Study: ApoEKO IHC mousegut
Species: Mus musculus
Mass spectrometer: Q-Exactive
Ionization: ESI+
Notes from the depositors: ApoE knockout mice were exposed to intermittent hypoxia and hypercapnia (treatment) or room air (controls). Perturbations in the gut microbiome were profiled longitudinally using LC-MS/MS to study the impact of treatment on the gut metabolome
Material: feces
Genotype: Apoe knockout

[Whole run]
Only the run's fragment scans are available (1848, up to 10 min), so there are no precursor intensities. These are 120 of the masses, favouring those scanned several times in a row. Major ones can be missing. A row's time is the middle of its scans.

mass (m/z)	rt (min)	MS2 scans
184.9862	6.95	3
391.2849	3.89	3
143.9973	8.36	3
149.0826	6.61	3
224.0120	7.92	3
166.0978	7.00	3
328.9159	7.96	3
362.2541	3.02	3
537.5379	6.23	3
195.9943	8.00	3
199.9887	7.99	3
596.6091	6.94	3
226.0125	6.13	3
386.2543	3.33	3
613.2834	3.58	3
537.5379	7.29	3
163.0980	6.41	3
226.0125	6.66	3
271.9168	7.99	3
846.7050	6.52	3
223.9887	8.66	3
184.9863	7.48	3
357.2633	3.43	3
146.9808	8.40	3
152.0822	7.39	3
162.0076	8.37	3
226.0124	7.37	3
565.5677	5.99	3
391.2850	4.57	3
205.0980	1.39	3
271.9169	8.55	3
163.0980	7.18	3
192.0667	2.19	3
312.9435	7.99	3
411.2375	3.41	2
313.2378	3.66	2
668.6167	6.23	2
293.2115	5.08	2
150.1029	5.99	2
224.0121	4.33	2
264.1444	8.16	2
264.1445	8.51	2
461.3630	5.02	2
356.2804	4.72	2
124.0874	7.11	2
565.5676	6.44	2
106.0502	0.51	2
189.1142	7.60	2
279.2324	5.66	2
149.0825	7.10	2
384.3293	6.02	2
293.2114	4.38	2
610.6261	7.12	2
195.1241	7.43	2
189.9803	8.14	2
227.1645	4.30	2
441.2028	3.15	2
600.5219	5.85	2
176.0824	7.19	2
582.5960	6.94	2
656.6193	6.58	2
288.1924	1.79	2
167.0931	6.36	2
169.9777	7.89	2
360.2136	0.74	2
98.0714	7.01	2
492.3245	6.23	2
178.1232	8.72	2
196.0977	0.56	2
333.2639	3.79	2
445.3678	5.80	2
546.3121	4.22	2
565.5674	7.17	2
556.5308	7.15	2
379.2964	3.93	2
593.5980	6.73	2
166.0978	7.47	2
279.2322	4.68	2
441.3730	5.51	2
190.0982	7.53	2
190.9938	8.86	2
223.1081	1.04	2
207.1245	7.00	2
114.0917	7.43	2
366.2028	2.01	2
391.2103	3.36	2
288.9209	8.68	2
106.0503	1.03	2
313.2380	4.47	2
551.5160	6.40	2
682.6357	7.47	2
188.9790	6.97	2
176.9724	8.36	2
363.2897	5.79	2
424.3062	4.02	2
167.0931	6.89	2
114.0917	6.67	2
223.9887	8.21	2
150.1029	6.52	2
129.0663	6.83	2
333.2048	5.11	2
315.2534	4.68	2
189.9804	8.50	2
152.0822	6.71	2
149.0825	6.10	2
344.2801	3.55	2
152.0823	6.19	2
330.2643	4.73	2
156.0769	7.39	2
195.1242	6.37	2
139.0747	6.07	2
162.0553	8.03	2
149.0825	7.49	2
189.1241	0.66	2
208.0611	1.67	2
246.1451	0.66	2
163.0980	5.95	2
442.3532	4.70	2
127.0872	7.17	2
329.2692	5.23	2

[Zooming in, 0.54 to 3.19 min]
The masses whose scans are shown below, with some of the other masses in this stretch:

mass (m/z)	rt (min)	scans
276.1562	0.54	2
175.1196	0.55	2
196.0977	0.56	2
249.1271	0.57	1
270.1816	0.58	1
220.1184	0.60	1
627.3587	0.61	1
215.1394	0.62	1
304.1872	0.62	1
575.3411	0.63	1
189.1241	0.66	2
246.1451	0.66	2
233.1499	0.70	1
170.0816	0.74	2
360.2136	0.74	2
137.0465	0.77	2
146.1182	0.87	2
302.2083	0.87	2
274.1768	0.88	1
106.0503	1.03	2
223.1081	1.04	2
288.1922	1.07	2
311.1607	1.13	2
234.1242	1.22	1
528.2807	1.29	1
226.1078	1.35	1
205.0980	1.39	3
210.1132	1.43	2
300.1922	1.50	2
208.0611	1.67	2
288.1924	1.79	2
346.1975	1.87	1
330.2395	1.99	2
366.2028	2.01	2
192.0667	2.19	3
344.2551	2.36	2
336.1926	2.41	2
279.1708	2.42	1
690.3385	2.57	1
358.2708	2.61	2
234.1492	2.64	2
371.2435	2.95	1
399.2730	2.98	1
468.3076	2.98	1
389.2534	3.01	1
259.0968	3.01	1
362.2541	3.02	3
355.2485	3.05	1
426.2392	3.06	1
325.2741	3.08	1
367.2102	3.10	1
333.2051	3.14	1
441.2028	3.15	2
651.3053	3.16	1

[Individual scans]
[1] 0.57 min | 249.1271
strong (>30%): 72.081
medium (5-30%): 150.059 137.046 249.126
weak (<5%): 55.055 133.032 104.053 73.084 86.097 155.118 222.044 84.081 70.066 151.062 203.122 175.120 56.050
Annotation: Fragments: 150.059 C5H12NO2S+, 72.081 C4H10N+, 55.055 C4H7+. [M+H]+ of C10H20N2O3S; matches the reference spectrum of CSCCC(NC(=O)C(N)C(C)C)C(=O)O.

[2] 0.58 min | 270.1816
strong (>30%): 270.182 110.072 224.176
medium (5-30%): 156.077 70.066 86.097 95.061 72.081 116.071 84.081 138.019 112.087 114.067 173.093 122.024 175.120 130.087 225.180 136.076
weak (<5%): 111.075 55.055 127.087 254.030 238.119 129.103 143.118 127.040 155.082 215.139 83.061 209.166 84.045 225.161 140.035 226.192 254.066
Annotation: Assigned product ions: 224.176 C12H22N3O+, 156.077 C6H10N3O2+, 110.072 C5H8N3+, 70.066 C4H8N+. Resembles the [M+H]+ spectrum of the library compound (CCCCCCCCC(=O)NC(Cc1c[nH]cn1)C(=O)O, m/z 296.1969); the precursor differs by -C2H2. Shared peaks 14, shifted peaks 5. Likely C13H23N3O3, observed as [M+H]+. The formula is firmer than the structure.

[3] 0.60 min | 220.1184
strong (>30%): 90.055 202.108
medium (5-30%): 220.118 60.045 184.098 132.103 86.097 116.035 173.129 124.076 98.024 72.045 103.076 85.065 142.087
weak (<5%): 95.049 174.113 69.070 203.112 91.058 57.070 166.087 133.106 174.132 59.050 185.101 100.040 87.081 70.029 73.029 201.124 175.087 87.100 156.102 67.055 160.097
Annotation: Assigned product ions: 202.108 C9H16NO4+, 184.098 C9H14NO3+, 90.055 C3H8NO2+, 86.097 C5H12N+. Tentative: pantothenic acid (C9H17NO5, [M+H]+), CC(C)(CO)C(O)C(=O)NCCC(=O)O, or a close isomer.

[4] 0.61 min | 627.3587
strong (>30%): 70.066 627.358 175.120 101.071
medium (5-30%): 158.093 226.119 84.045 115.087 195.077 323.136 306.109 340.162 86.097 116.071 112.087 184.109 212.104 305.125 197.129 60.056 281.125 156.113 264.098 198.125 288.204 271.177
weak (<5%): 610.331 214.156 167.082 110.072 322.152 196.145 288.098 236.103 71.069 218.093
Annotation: Assigned ions: 175.120 C6H15N4O2+, 101.071 C4H9N2O+, 70.066 C4H8N+. Likely formula C26H46N10O8 ([M+H]+, ion C26H47N10O8+). Class: Polypeptides.

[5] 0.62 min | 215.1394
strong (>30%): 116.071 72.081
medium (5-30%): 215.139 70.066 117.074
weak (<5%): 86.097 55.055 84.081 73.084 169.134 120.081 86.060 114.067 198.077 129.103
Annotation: Characteristic ions: 72.081 valine immonium. [M+H]+ of Valylproline (C10H18N2O3); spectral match. OC(=O)C1CCCN1C(=O)C(N)C(C)C

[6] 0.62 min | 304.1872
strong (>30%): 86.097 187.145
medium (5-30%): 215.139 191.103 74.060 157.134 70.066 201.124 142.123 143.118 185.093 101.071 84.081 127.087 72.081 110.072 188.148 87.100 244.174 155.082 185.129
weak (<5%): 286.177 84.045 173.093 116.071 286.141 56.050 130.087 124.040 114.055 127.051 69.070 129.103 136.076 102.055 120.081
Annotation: Assigned ions: 215.139 C10H19N2O3+, 191.103 C7H15N2O4+, 187.145 C9H19N2O2+, 157.134 C8H17N2O+, 86.097 C5H12N+, 74.060 C3H8NO+. Likely formula C13H25N3O5 ([M+H]+, ion C13H26N3O5+). Class: Polypeptides.
Possible structures for C13H25N3O5 [M+H]+ (probability): Ile-Thr-Ala, CCC(C)C(N)C(=O)NC(C(=O)NC(C)C(=O)O)C(C)O: 0.45; Leu-Thr-Ala, CC(C)CC(N)C(=O)NC(C(=O)NC(C)C(=O)O)C(C)O: 0.06; none of these: 0.49

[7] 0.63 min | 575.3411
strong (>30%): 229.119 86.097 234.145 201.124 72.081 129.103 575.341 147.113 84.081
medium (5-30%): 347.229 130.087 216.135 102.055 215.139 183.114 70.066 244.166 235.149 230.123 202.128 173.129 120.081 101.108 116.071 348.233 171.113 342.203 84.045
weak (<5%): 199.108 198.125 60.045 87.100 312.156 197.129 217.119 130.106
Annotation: Assigned product ions: 234.145 C9H20N3O4+, 229.119 C10H17N2O4+, 201.124 C9H17N2O3+, 129.103 C6H13N2O+, 86.097 C5H12N+, 72.081 C4H10N+. Likely formula C25H46N6O9 ([M+H]+, ion C25H47N6O9+). Class: Carboxylic acids and derivatives.
Possible structures for C25H46N6O9 [M+H]+ (probability): CCC(C)C(NC(=O)C(CCC(=O)O)NC(=O)C(N)C(C)C)C(=O)NC(CO)C(=O)NC(CCCCN)C(=O)O (in silico): 0.13; none of these: 0.87

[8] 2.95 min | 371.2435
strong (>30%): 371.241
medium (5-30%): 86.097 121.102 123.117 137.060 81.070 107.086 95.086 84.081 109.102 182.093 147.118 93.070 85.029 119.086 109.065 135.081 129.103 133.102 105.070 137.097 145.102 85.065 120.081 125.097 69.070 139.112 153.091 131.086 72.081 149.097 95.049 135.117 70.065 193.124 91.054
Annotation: Fragments with one fitting formula: 137.060 C8H9O2+, 123.117 C9H15+, 121.102 C9H13+, 86.097 C5H12N+, 81.070 C6H9+. Commonly read as 86.097 (leucine or isoleucine immonium), though other structures fit.

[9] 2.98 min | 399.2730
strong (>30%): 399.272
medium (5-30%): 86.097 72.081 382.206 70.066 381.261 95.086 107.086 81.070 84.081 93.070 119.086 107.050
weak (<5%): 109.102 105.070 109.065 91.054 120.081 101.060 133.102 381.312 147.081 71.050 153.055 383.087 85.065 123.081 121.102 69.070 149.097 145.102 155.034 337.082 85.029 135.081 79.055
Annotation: Fragments with one fitting formula: 107.086 C8H11+, 95.086 C7H11+, 86.097 C5H12N+, 72.081 C4H10N+, 70.066 C4H8N+. Commonly read as 86.097 (leucine or isoleucine immonium), 70.066 (proline immonium), though other structures fit.

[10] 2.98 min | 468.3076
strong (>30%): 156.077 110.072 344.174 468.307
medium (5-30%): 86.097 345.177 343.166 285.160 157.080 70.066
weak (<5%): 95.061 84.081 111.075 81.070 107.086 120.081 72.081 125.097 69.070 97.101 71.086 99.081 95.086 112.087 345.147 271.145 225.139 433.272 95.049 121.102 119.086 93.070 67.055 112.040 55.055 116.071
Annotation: Likely formula C24H41N3O6 ([M+H]+, ion C24H42N3O6+). Class: Carboxylic acids and derivatives. A better scan would help confirm this.

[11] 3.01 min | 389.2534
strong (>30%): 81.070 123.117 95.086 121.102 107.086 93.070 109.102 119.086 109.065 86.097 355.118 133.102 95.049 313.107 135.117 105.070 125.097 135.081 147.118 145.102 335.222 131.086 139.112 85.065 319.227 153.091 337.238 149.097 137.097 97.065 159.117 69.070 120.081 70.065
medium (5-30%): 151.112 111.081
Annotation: Mass differences fit 3 H2O to 335.222. Fragments with one fitting formula: 123.117 C9H15+, 121.102 C9H13+, 107.086 C8H11+, 95.086 C7H11+, 81.070 C6H9+.

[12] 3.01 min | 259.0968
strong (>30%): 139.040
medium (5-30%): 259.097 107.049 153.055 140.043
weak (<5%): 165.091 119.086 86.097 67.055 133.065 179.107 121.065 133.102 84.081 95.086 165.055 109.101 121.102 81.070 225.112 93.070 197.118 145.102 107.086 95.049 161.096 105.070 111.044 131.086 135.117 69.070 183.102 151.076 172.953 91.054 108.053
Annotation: Likely formula C15H14O4 ([M+H]+, ion C15H15O4+).
Possible structures for C15H14O4 [M+H]+ (probability): Apigeniflavan, Oc1ccc(C2CCc3c(O)cc(O)cc3O2)cc1: 0.13; 5'-Hydroxyequol, Oc1ccc(C2COc3cc(O)cc(O)c3C2)cc1: 0.11; none of these: 0.76

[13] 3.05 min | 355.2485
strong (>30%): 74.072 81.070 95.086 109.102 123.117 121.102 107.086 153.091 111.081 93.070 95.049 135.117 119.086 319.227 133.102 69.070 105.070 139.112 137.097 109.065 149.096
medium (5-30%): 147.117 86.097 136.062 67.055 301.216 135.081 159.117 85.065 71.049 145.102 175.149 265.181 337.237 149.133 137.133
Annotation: Mass differences fit 2 H2O to 319.227, 3 H2O to 301.216. Fragments with one fitting formula: 123.117 C9H15+, 109.102 C8H13+, 95.086 C7H11+, 81.070 C6H9+, 74.072 C2H8N3+.

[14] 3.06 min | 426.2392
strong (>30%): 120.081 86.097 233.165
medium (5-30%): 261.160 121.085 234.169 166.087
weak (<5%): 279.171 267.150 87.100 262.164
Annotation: Assigned ions: 261.160 C15H21N2O2+, 233.165 C14H21N2O+, 120.081 C8H10N+, 86.097 C5H12N+. Likely formula C24H31N3O4 ([M+H]+, ion C24H32N3O4+). Class: Polypeptides.
Possible structures for C24H31N3O4 [M+H]+ (probability): Phe-Leu-Phe, CC(C)CC(NC(=O)C(N)Cc1ccccc1)C(=O)NC(Cc1ccccc1)C(=O)O: 0.25; Leu-Phe-Phe, CC(C)CC(N)C(=O)NC(Cc1ccccc1)C(=O)NC(Cc1ccccc1)C(=O)O: 0.14; Phe-Phe-Leu, CC(C)CC(NC(=O)C(Cc1ccccc1)NC(=O)C(N)Cc1ccccc1)C(=O)O: 0.04; Phe-Ile-Phe, CCC(C)C(NC(=O)C(N)Cc1ccccc1)C(=O)NC(Cc1ccccc1)C(=O)O: 0.03; none of these: 0.54

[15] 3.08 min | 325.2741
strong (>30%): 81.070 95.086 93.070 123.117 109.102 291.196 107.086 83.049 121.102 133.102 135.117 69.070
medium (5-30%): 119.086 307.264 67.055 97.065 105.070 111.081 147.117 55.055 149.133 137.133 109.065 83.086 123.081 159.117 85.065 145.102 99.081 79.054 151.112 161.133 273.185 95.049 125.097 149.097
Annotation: Mass differences fit H2O to 307.264. Fragments with one fitting formula: 123.117 C9H15+, 109.102 C8H13+, 95.086 C7H11+, 93.070 C7H9+, 81.070 C6H9+.

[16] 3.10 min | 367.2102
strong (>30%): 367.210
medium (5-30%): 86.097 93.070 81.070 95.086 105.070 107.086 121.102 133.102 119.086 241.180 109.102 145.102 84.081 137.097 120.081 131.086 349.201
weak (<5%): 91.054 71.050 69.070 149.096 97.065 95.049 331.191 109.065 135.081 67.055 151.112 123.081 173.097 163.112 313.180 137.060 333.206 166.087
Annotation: Mass differences fit H2O to 349.201, 2 H2O to 331.191. Fragments with one fitting formula: 105.070 C8H9+, 95.086 C7H11+, 93.070 C7H9+, 86.097 C5H12N+, 81.070 C6H9+. Commonly read as 86.097 (leucine or isoleucine immonium), though other structures fit.

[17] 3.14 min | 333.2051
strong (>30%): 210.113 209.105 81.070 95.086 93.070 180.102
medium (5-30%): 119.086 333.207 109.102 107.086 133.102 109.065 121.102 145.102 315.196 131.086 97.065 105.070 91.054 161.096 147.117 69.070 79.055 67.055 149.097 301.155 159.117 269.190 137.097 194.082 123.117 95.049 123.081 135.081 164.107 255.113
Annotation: Mass differences fit H2O to 315.196, CH2O2 + H2O to 269.190. Fragments with one fitting formula: 119.086 C9H11+, 109.102 C8H13+, 95.086 C7H11+, 93.070 C7H9+, 81.070 C6H9+.

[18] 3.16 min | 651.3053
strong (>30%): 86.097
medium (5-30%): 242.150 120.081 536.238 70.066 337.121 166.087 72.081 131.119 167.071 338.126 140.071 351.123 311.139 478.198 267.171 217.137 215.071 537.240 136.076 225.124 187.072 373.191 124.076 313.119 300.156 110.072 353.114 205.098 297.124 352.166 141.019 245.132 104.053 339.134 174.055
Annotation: Fragments with one fitting formula: 131.119 C6H15N2O+, 120.081 C8H10N+, 86.097 C5H12N+, 72.081 C4H10N+, 70.066 C4H8N+. Commonly read as 120.081 (phenylalanine immonium), 86.097 (leucine or isoleucine immonium), 70.066 (proline immonium), though other structures fit.

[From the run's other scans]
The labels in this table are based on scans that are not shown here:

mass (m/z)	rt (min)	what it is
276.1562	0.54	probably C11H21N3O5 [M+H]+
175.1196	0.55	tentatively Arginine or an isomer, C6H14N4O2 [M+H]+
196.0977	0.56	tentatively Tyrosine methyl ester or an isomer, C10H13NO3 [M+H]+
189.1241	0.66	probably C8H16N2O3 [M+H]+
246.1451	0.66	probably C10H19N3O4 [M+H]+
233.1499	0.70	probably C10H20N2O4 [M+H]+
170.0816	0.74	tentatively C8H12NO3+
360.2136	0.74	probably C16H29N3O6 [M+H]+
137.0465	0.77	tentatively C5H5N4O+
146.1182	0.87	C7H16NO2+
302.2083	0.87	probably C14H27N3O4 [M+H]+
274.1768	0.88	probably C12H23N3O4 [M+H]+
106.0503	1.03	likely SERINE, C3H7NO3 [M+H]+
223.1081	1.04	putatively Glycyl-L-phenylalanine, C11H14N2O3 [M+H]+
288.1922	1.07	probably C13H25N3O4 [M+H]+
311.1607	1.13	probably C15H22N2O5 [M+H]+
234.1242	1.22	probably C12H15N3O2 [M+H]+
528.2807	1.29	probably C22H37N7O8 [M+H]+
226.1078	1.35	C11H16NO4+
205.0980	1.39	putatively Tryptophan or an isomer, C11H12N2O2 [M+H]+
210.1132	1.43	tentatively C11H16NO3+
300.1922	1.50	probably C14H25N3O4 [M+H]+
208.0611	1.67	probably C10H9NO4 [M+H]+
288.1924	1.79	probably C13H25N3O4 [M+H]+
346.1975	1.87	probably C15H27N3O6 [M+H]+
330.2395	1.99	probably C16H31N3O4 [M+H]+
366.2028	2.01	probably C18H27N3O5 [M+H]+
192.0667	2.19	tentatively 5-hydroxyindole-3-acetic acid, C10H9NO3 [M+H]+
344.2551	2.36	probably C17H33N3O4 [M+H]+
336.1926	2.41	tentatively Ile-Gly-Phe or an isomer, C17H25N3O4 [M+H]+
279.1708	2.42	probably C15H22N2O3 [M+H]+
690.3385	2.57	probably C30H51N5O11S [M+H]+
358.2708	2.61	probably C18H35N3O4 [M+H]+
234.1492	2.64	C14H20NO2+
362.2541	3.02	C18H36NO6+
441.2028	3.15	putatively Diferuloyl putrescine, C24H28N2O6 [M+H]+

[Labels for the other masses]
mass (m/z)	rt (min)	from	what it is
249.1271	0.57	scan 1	putatively CSCCC(NC(=O)C(N)C(C)C)C(=O)O, C10H20N2O3S [M+H]+
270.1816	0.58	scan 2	probably C13H23N3O3 [M+H]+
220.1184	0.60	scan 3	tentatively pantothenic acid or an isomer, C9H17NO5 [M+H]+
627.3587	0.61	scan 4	probably C26H46N10O8 [M+H]+
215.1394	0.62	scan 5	putatively Valylproline, C10H18N2O3 [M+H]+
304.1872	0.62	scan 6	probably C13H25N3O5 [M+H]+
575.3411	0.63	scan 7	probably C25H46N6O9 [M+H]+
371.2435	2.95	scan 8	unlabelled
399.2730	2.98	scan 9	unlabelled
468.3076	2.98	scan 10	probably C24H41N3O6 [M+H]+
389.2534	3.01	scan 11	unlabelled
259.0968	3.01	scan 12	probably C15H14O4 [M+H]+
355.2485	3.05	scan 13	unlabelled
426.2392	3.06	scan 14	probably C24H31N3O4 [M+H]+
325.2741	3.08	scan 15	unlabelled
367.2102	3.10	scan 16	unlabelled
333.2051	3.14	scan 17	unlabelled
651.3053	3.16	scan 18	unlabelled